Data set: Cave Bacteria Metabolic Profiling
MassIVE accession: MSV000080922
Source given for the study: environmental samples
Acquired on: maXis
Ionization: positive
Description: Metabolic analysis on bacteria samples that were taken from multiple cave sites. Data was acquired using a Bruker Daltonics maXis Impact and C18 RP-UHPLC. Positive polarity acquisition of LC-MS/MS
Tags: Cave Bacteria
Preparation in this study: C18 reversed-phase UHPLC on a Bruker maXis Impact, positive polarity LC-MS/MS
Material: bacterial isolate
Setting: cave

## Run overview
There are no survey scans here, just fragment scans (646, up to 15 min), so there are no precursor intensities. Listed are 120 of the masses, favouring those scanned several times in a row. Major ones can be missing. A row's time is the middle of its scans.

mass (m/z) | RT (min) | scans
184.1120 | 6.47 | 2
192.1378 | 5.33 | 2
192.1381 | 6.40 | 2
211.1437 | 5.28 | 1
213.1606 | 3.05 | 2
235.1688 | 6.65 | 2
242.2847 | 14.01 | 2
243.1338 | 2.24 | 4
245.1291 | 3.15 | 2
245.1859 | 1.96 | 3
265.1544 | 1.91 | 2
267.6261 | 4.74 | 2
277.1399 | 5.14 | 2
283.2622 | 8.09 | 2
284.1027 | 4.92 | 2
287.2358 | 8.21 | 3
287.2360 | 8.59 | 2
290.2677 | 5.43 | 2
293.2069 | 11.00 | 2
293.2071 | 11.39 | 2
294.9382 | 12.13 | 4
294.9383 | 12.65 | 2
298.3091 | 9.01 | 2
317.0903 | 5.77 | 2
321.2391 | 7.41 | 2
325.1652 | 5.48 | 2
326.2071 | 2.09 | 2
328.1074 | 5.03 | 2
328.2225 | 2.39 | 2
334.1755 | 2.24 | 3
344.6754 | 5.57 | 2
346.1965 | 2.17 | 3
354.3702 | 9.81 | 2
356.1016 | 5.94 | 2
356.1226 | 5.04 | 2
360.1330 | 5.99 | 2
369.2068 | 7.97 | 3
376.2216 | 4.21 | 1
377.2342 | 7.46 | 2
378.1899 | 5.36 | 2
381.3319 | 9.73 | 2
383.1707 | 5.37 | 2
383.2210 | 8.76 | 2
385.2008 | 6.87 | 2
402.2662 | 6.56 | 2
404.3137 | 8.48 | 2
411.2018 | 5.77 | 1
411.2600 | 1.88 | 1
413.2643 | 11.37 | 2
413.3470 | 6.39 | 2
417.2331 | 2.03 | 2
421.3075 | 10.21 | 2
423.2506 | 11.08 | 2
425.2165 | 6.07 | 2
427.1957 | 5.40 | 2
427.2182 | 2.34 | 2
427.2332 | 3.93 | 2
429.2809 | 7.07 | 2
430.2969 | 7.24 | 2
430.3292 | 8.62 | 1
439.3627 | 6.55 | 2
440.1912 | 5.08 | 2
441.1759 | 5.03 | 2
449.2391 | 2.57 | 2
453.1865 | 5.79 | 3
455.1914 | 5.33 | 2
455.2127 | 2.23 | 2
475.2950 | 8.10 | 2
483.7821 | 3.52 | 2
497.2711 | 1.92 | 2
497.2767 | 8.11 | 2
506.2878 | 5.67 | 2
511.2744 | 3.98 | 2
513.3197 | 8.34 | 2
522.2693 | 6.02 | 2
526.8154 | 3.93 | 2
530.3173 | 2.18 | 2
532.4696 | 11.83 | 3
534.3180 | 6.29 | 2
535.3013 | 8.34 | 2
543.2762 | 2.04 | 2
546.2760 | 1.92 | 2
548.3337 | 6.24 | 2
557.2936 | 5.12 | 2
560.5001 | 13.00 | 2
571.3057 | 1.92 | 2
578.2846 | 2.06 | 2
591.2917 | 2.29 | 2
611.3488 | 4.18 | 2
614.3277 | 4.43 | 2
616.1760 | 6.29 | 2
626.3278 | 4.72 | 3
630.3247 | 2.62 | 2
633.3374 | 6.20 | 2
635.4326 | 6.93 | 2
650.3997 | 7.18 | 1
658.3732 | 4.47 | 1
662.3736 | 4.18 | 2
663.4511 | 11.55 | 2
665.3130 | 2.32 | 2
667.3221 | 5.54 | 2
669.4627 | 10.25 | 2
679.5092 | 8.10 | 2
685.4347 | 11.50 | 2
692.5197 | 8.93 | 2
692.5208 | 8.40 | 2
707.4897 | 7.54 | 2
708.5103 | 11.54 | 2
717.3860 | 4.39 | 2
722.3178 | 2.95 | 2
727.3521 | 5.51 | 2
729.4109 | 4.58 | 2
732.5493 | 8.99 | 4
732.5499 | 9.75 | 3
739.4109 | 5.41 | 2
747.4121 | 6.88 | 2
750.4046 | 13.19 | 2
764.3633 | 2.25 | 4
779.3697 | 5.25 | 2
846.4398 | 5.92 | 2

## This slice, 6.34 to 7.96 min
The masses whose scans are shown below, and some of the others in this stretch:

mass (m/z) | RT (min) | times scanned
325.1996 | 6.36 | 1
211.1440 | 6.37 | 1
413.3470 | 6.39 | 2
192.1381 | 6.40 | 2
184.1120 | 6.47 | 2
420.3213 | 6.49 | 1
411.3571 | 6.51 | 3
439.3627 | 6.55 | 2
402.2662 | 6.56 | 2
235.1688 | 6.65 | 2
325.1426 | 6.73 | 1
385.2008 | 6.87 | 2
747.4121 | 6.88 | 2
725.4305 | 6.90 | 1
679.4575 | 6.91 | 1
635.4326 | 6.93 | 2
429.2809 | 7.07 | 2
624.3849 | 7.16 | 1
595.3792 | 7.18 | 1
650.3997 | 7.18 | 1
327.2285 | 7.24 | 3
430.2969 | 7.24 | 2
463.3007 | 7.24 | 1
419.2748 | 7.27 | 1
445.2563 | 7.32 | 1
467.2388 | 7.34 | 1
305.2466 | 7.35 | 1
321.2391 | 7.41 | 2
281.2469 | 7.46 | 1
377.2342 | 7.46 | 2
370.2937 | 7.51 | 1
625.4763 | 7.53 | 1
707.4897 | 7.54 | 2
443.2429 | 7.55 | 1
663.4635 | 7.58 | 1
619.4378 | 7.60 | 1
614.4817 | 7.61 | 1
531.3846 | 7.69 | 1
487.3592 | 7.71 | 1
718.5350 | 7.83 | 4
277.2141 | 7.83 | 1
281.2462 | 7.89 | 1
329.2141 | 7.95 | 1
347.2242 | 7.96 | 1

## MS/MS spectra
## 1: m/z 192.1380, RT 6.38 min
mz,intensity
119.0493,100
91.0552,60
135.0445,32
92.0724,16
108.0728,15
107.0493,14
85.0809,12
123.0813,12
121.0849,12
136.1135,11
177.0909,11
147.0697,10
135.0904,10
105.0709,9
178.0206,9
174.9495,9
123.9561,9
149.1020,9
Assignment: Tentatively DEET, CCN(CC)C(=O)c1cccc(C)c1 (C12H17NO, [M+H]+). Confidence 0.57.
Peak formulas, by exact mass: 91.0552 C7H7+ (C5H11NO lost) | 105.0709 C8H9+ (C4H9NO lost) | 107.0493 C7H7O+ (C5H11N lost) | 119.0493 C8H7O+ (C4H11N lost) | 123.0813 C8H11O+ (C4H7N lost) | 136.1135 C9H14N+ (C3H4O lost)
Chance of each structure for C12H17NO [M+H]+: DEET, CCN(CC)C(=O)c1cccc(C)c1, p=0.57 | none of these, p=0.43

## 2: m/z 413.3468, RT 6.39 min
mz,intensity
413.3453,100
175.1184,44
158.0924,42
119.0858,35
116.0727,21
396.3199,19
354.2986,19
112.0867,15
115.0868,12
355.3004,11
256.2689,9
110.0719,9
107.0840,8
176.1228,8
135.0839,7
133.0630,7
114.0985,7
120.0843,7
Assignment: [M+H]+ of C22H44N4O3. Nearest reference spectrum C16:0 N-Acyl Arginine, CCCCCCCCCCCCCCCC(=O)NC(CCCN=C(N)N)C(=O)O; the fit is partial, so an isomer is as likely. Chain isomers are possible.
Peak formulas, by exact mass: 112.0867 C5H10N3+ | 115.0868 C5H11N2O+ | 158.0924 C6H12N3O2+ | 175.1184 C6H15N4O2+ | 354.2986 C21H40NO3+ (CH5N3 lost) | 396.3199 C22H42N3O3+ (NH3 lost) | 413.3453 precursor

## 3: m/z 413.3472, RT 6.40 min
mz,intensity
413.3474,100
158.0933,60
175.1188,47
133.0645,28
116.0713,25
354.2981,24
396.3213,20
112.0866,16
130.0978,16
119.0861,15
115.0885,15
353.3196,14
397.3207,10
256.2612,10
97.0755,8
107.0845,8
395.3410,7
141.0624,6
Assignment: Formula C22H44N4O3, ion [M+H]+. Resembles C16:0 N-Acyl Arginine (CCCCCCCCCCCCCCCC(=O)NC(CCCN=C(N)N)C(=O)O) but not peak for peak; possibly an isomer. Chain isomers are possible.
Peak formulas, by exact mass: 97.0755 C5H9N2+ | 112.0866 C5H10N3+ | 115.0885 C5H11N2O+ | 116.0713 C5H10NO2+ | 130.0978 C5H12N3O+ | 158.0933 C6H12N3O2+ | 175.1188 C6H15N4O2+ | 256.2612 C16H34NO+ (C6H11N3O2 lost) | 353.3196 C21H41N2O2+ (CH4N2O lost) | 354.2981 C21H40NO3+ (CH5N3 lost) | 395.3410 C22H43N4O2+ (H2O lost) | 396.3213 C22H42N3O3+ (NH3 lost) | 397.3207 C21H41N4O3+ (CH4 lost) | 413.3474 precursor

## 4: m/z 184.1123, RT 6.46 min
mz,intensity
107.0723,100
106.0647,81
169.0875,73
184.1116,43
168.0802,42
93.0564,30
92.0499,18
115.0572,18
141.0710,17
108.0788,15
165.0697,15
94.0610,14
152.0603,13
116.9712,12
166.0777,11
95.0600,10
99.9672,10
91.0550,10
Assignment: C13H14N+; most likely C13H13N as [M+H]+. No structure assigned. Confidence 0.95.
Peak formulas, by exact mass: 91.0550 C7H7+ (C6H7N lost) | 92.0499 C6H6N+ (C7H8 lost) | 106.0647 C7H8N+ (C6H6 lost) | 141.0710 C11H9+ (C2H5N lost) | 168.0802 C12H10N+ (CH4 lost) | 184.1116 precursor

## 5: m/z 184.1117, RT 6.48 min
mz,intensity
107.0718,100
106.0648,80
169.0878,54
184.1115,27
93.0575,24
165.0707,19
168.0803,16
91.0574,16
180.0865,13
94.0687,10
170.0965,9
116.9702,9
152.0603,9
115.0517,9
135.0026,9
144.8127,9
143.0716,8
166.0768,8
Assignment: C13H14N+; most likely C13H13N as [M+H]+. No structure assigned. Confidence 0.99.
Peak formulas, by exact mass: 106.0648 C7H8N+ (C6H6 lost) | 168.0803 C12H10N+ (CH4 lost) | 170.0965 C12H12N+ (CH2 lost) | 184.1115 precursor
Chance of each structure for C13H13N [M+H]+: 3-Methyl-N-phenylaniline, Cc1cccc(Nc2ccccc2)c1, p=0.31 | 4-methyl-N-phenylaniline, Cc1ccc(Nc2ccccc2)cc1, p=0.05 | 2-methyl-N-phenylaniline, Cc1ccccc1Nc1ccccc1, p=0.04 | none of these, p=0.60

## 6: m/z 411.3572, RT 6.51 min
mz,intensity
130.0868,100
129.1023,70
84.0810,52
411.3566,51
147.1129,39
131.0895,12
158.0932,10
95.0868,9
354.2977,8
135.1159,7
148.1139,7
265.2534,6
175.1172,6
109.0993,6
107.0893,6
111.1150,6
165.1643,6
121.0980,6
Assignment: Probably FA 18:1 amide of lysine, C24H46N2O3, as [M+H]+. Confidence 0.74.
Peak formulas, by exact mass: 84.0810 C5H10N+ | 95.0868 C7H11+ | 109.0993 C8H13+ | 121.0980 C4H13N2O2+ | 129.1023 C6H13N2O+ | 130.0868 C6H12NO2+ | 135.1159 C10H15+ | 147.1129 C6H15N2O2+ | 165.1643 C12H21+ | 265.2534 C18H33O+ (C6H14N2O2 lost) | 354.2977 C21H40NO3+ (C3H7N lost) | 411.3566 precursor

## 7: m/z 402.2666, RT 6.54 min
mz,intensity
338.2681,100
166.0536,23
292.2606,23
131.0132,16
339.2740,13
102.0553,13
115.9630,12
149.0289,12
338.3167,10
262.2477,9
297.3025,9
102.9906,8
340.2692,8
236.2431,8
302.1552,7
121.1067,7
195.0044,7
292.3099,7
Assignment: Tentative composition C21H40NO4S+. Confidence 0.58.
Peak formulas, by exact mass: 102.0553 C4H8NO2+ | 166.0536 C5H12NO3S+ | 292.2606 C19H34NO+ (C2H6O3S lost) | 338.2681 C20H36NO3+ (CH4OS lost) | 340.2692 C20H38NOS+ (CH2O3 lost)

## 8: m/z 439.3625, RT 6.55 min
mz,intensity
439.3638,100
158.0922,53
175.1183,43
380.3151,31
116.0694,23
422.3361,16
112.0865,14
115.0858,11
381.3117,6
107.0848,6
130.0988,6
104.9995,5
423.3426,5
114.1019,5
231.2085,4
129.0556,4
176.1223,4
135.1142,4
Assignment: C24H47N4O3+; most likely C24H46N4O3 as [M+H]+. No structure assigned. Confidence 0.97. Likely class: Carboxylic acids and derivatives.
Peak formulas, by exact mass: 107.0848 C8H11+ | 112.0865 C5H10N3+ | 114.1019 C5H12N3+ | 115.0858 C5H11N2O+ | 129.0556 C6H9O3+ | 135.1142 C5H15N2O2+ | 158.0922 C6H12N3O2+ | 175.1183 C6H15N4O2+ | 380.3151 C23H42NO3+ (CH5N3 lost) | 381.3117 C22H41N2O3+ (C2H6N2 lost) | 422.3361 C24H44N3O3+ (NH3 lost) | 439.3638 precursor

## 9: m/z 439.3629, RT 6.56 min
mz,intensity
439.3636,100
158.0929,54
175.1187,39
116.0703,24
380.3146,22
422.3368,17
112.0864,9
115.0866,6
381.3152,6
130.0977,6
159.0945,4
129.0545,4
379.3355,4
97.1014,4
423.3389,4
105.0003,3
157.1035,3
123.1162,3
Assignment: Tentatively the lipid FA 18:1 amide of arginine (C24H46N4O3, [M+H]+). Confidence 0.50.
Peak formulas, by exact mass: 97.1014 C7H13+ | 112.0864 C5H10N3+ | 115.0866 C5H11N2O+ | 116.0703 C5H10NO2+ | 123.1162 C9H15+ | 129.0545 C6H9O3+ | 130.0977 C5H12N3O+ | 158.0929 C6H12N3O2+ | 175.1187 C6H15N4O2+ | 379.3355 C23H43N2O2+ (CH4N2O lost) | 380.3146 C23H42NO3+ (CH5N3 lost) | 422.3368 C24H44N3O3+ (NH3 lost) | 439.3636 precursor

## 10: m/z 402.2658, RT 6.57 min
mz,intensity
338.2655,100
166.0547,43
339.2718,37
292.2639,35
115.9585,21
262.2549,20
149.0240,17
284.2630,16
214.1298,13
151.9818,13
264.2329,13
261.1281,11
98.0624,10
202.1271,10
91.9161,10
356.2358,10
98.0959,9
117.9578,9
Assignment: Ranked ion formulas (unconfirmed): C21H40NO4S+ 0.34. Low-mass fragments fit 98.0959 C6H12N+.

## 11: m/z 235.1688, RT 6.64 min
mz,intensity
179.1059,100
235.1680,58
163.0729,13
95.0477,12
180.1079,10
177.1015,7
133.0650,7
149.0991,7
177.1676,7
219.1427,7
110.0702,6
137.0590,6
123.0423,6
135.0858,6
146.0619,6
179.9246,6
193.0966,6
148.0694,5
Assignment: C15H23O2+; most likely C15H22O2 as [M+H]+. No structure assigned. Confidence 0.79.
Peak formulas, by exact mass: 95.0477 C6H7O+ (C9H16O lost) | 123.0423 C7H7O2+ (C8H16 lost) | 133.0650 C9H9O+ (C6H14O lost) | 137.0590 C8H9O2+ (C7H14 lost) | 179.1059 C11H15O2+ (C4H8 lost) | 235.1680 precursor

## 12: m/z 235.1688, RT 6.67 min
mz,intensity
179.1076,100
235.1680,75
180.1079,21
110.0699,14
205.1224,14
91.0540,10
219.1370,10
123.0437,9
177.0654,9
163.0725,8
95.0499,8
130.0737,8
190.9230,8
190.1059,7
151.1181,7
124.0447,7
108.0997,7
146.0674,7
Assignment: Ion formula C15H23O2+; adduct and structure open. Confidence 0.93.
Peak formulas, by exact mass: 91.0540 C7H7+ (C8H16O2 lost) | 95.0499 C6H7O+ (C9H16O lost) | 123.0437 C7H7O2+ (C8H16 lost) | 179.1076 C11H15O2+ (C4H8 lost) | 205.1224 C13H17O2+ (C2H6 lost) | 219.1370 C14H19O2+ (CH4 lost) | 235.1680 precursor

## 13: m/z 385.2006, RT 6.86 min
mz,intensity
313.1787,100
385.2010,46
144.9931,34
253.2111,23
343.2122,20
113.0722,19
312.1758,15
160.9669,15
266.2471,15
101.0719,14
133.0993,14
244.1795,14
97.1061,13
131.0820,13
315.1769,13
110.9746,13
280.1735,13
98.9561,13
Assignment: Mass differences fit C2H8NO4P to 244.1795. Low-mass fragments fit 113.0722 C5H9N2O+, 101.0719 C4H9N2O+.

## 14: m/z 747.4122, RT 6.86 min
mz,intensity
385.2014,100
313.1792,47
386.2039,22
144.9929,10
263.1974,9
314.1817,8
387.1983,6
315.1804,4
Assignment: Tentative composition C36H68NaO10S2+. Confidence 0.81.
Peak formulas, by exact mass: 144.9929 C3H6NaO3S+ | 263.1974 C15H28NaO2+

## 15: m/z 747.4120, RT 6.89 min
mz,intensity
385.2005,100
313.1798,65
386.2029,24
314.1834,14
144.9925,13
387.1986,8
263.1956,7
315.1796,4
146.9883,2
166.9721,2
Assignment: Tentative composition C36H68NaO10S2+. Confidence 0.81.
Peak formulas, by exact mass: 144.9925 C3H6NaO3S+ | 263.1956 C15H28NaO2+

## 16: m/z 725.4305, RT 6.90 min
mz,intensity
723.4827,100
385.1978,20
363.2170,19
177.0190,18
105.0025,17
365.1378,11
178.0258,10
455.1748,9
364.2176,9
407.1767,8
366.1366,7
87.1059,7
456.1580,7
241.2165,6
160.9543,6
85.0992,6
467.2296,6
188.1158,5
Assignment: Tentative composition C36H69O10S2+. This ion alone may not settle the call.

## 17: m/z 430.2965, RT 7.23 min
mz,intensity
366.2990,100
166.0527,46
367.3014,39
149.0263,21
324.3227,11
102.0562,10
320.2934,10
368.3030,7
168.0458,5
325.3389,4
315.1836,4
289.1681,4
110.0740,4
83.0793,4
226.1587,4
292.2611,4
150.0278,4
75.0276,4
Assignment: C23H44NO4S+; most likely C23H43NO4S as [M+H]+. No structure assigned. Confidence 0.94. Likely class: Carboxylic acids and derivatives.
Peak formulas, by exact mass: 102.0562 C4H8NO2+ | 149.0263 C5H9O3S+ | 166.0527 C5H12NO3S+ | 320.2934 C21H38NO+ (C2H6O3S lost) | 324.3227 C21H42NO+ (C2H2O3S lost) | 366.2990 C22H40NO3+ (CH4OS lost)

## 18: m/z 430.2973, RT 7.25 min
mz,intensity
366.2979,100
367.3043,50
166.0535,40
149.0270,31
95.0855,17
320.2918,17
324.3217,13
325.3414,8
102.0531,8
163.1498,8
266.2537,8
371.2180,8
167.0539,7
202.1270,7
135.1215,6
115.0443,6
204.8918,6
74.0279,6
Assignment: Ion formula C23H44NO4S+; adduct and structure open. Confidence 0.93.
Peak formulas, by exact mass: 95.0855 C7H11+ | 149.0270 C5H9O3S+ | 163.1498 C12H19+ | 166.0535 C5H12NO3S+ | 202.1270 C10H20NOS+ | 320.2918 C21H38NO+ (C2H6O3S lost) | 366.2979 C22H40NO3+ (CH4OS lost)

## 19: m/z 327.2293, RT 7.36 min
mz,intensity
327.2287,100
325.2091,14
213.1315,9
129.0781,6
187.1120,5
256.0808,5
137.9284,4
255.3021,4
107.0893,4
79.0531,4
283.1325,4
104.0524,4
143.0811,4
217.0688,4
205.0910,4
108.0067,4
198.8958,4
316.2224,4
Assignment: No annotation.

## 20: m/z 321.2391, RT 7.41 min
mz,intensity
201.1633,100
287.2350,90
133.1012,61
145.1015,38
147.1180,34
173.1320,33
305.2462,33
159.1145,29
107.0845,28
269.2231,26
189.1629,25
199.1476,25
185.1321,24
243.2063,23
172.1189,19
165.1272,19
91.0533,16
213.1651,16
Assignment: Tentative composition C20H33O3+. A better scan would help confirm this.

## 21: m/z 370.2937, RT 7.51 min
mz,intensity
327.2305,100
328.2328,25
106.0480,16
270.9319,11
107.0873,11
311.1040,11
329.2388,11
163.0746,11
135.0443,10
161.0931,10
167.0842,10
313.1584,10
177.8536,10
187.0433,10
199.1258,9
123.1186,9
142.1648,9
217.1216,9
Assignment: Low-mass fragments fit 123.1186 C9H15+, 107.0873 C8H11+.

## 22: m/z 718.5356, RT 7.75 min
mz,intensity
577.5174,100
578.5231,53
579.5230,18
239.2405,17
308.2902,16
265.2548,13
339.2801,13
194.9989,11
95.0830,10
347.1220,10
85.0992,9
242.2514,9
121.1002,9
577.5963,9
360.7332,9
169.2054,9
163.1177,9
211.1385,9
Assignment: phosphatidylethanolamine; PE 34:1; C39H76NO8P; [M+H]+.
Peak formulas, by exact mass: 121.1002 C9H13+ | 265.2548 C18H33O+ | 577.5174 C37H69O4+ (C2H8NO4P lost) | 578.5231 C33H73NO4P+ (C6H4O4 lost)

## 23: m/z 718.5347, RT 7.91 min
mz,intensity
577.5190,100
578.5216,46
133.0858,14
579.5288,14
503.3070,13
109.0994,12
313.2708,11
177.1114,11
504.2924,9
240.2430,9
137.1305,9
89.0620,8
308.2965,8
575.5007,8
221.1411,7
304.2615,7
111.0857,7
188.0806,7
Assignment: PE 34:1, C39H76NO8P, [M+H]+; phosphatidylethanolamine by its class-specific fragments. Sum composition; the individual chains are not resolved.
Peak formulas, by exact mass: 109.0994 C8H13+ | 304.2615 C20H34NO+ | 308.2965 C20H38NO+ | 313.2708 C19H37O3+ | 577.5190 C37H69O4+ (C2H8NO4P lost)

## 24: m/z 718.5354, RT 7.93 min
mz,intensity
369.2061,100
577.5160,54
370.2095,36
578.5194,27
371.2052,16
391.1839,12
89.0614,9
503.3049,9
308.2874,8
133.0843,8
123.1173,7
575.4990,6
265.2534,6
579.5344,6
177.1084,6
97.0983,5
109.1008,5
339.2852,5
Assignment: PE 34:1, C39H76NO8P, [M+H]+; phosphatidylethanolamine by its class-specific fragments.
Peak formulas, by exact mass: 109.1008 C8H13+ | 123.1173 C9H15+ | 265.2534 C18H33O+ | 577.5160 C37H69O4+ (C2H8NO4P lost) | 579.5344 C37H71O4+ (C2H6NO4P lost)

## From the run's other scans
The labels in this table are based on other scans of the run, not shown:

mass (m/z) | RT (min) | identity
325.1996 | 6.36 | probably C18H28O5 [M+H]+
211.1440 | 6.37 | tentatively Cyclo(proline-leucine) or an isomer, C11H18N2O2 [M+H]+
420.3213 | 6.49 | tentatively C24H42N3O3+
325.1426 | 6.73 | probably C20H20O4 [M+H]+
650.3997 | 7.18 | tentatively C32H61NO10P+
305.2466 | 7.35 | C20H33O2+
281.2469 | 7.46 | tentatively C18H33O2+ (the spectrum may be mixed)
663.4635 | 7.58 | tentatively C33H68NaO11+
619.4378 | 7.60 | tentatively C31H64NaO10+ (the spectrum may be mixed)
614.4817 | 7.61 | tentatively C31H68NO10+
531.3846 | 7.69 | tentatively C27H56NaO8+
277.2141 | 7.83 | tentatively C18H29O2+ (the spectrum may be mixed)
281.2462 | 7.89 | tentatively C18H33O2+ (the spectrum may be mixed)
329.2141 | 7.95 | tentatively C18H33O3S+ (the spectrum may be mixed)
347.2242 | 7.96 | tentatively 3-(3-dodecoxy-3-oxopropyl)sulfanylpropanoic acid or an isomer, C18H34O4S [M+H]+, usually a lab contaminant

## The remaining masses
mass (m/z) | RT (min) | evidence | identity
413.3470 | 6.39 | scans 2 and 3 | tentatively C16:0 N-Acyl Arginine or an isomer, C22H44N4O3 [M+H]+
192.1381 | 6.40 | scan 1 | tentatively DEET, C12H17NO [M+H]+
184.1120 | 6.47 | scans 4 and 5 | probably C13H13N [M+H]+
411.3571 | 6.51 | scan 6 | likely FA 18:1 amide of lysine, C24H46N2O3 [M+H]+
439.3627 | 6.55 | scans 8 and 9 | tentatively FA 18:1 amide of arginine, C24H46N4O3 [M+H]+
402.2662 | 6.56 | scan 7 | tentatively C21H40NO4S+
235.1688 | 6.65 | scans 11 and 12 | probably C15H22O2 [M+H]+
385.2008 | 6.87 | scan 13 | not assigned
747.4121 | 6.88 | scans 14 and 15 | tentatively C36H68NaO10S2+
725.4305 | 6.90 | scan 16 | tentatively C36H69O10S2+
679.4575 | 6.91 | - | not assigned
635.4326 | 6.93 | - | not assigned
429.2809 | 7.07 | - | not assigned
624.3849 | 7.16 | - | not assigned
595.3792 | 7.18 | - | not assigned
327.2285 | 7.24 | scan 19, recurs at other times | not assigned (perhaps background, or a peak's tail)
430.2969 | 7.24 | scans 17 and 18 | probably C23H43NO4S [M+H]+
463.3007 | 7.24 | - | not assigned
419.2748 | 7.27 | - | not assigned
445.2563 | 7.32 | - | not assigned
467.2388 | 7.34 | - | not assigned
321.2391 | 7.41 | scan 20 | tentatively C20H33O3+
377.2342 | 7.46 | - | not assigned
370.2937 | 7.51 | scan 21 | not assigned
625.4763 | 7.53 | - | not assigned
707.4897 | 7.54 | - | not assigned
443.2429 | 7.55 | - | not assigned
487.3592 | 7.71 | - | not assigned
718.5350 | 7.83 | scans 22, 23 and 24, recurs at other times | PE 34:1, C39H76NO8P [M+H]+ (perhaps background, or a peak's tail)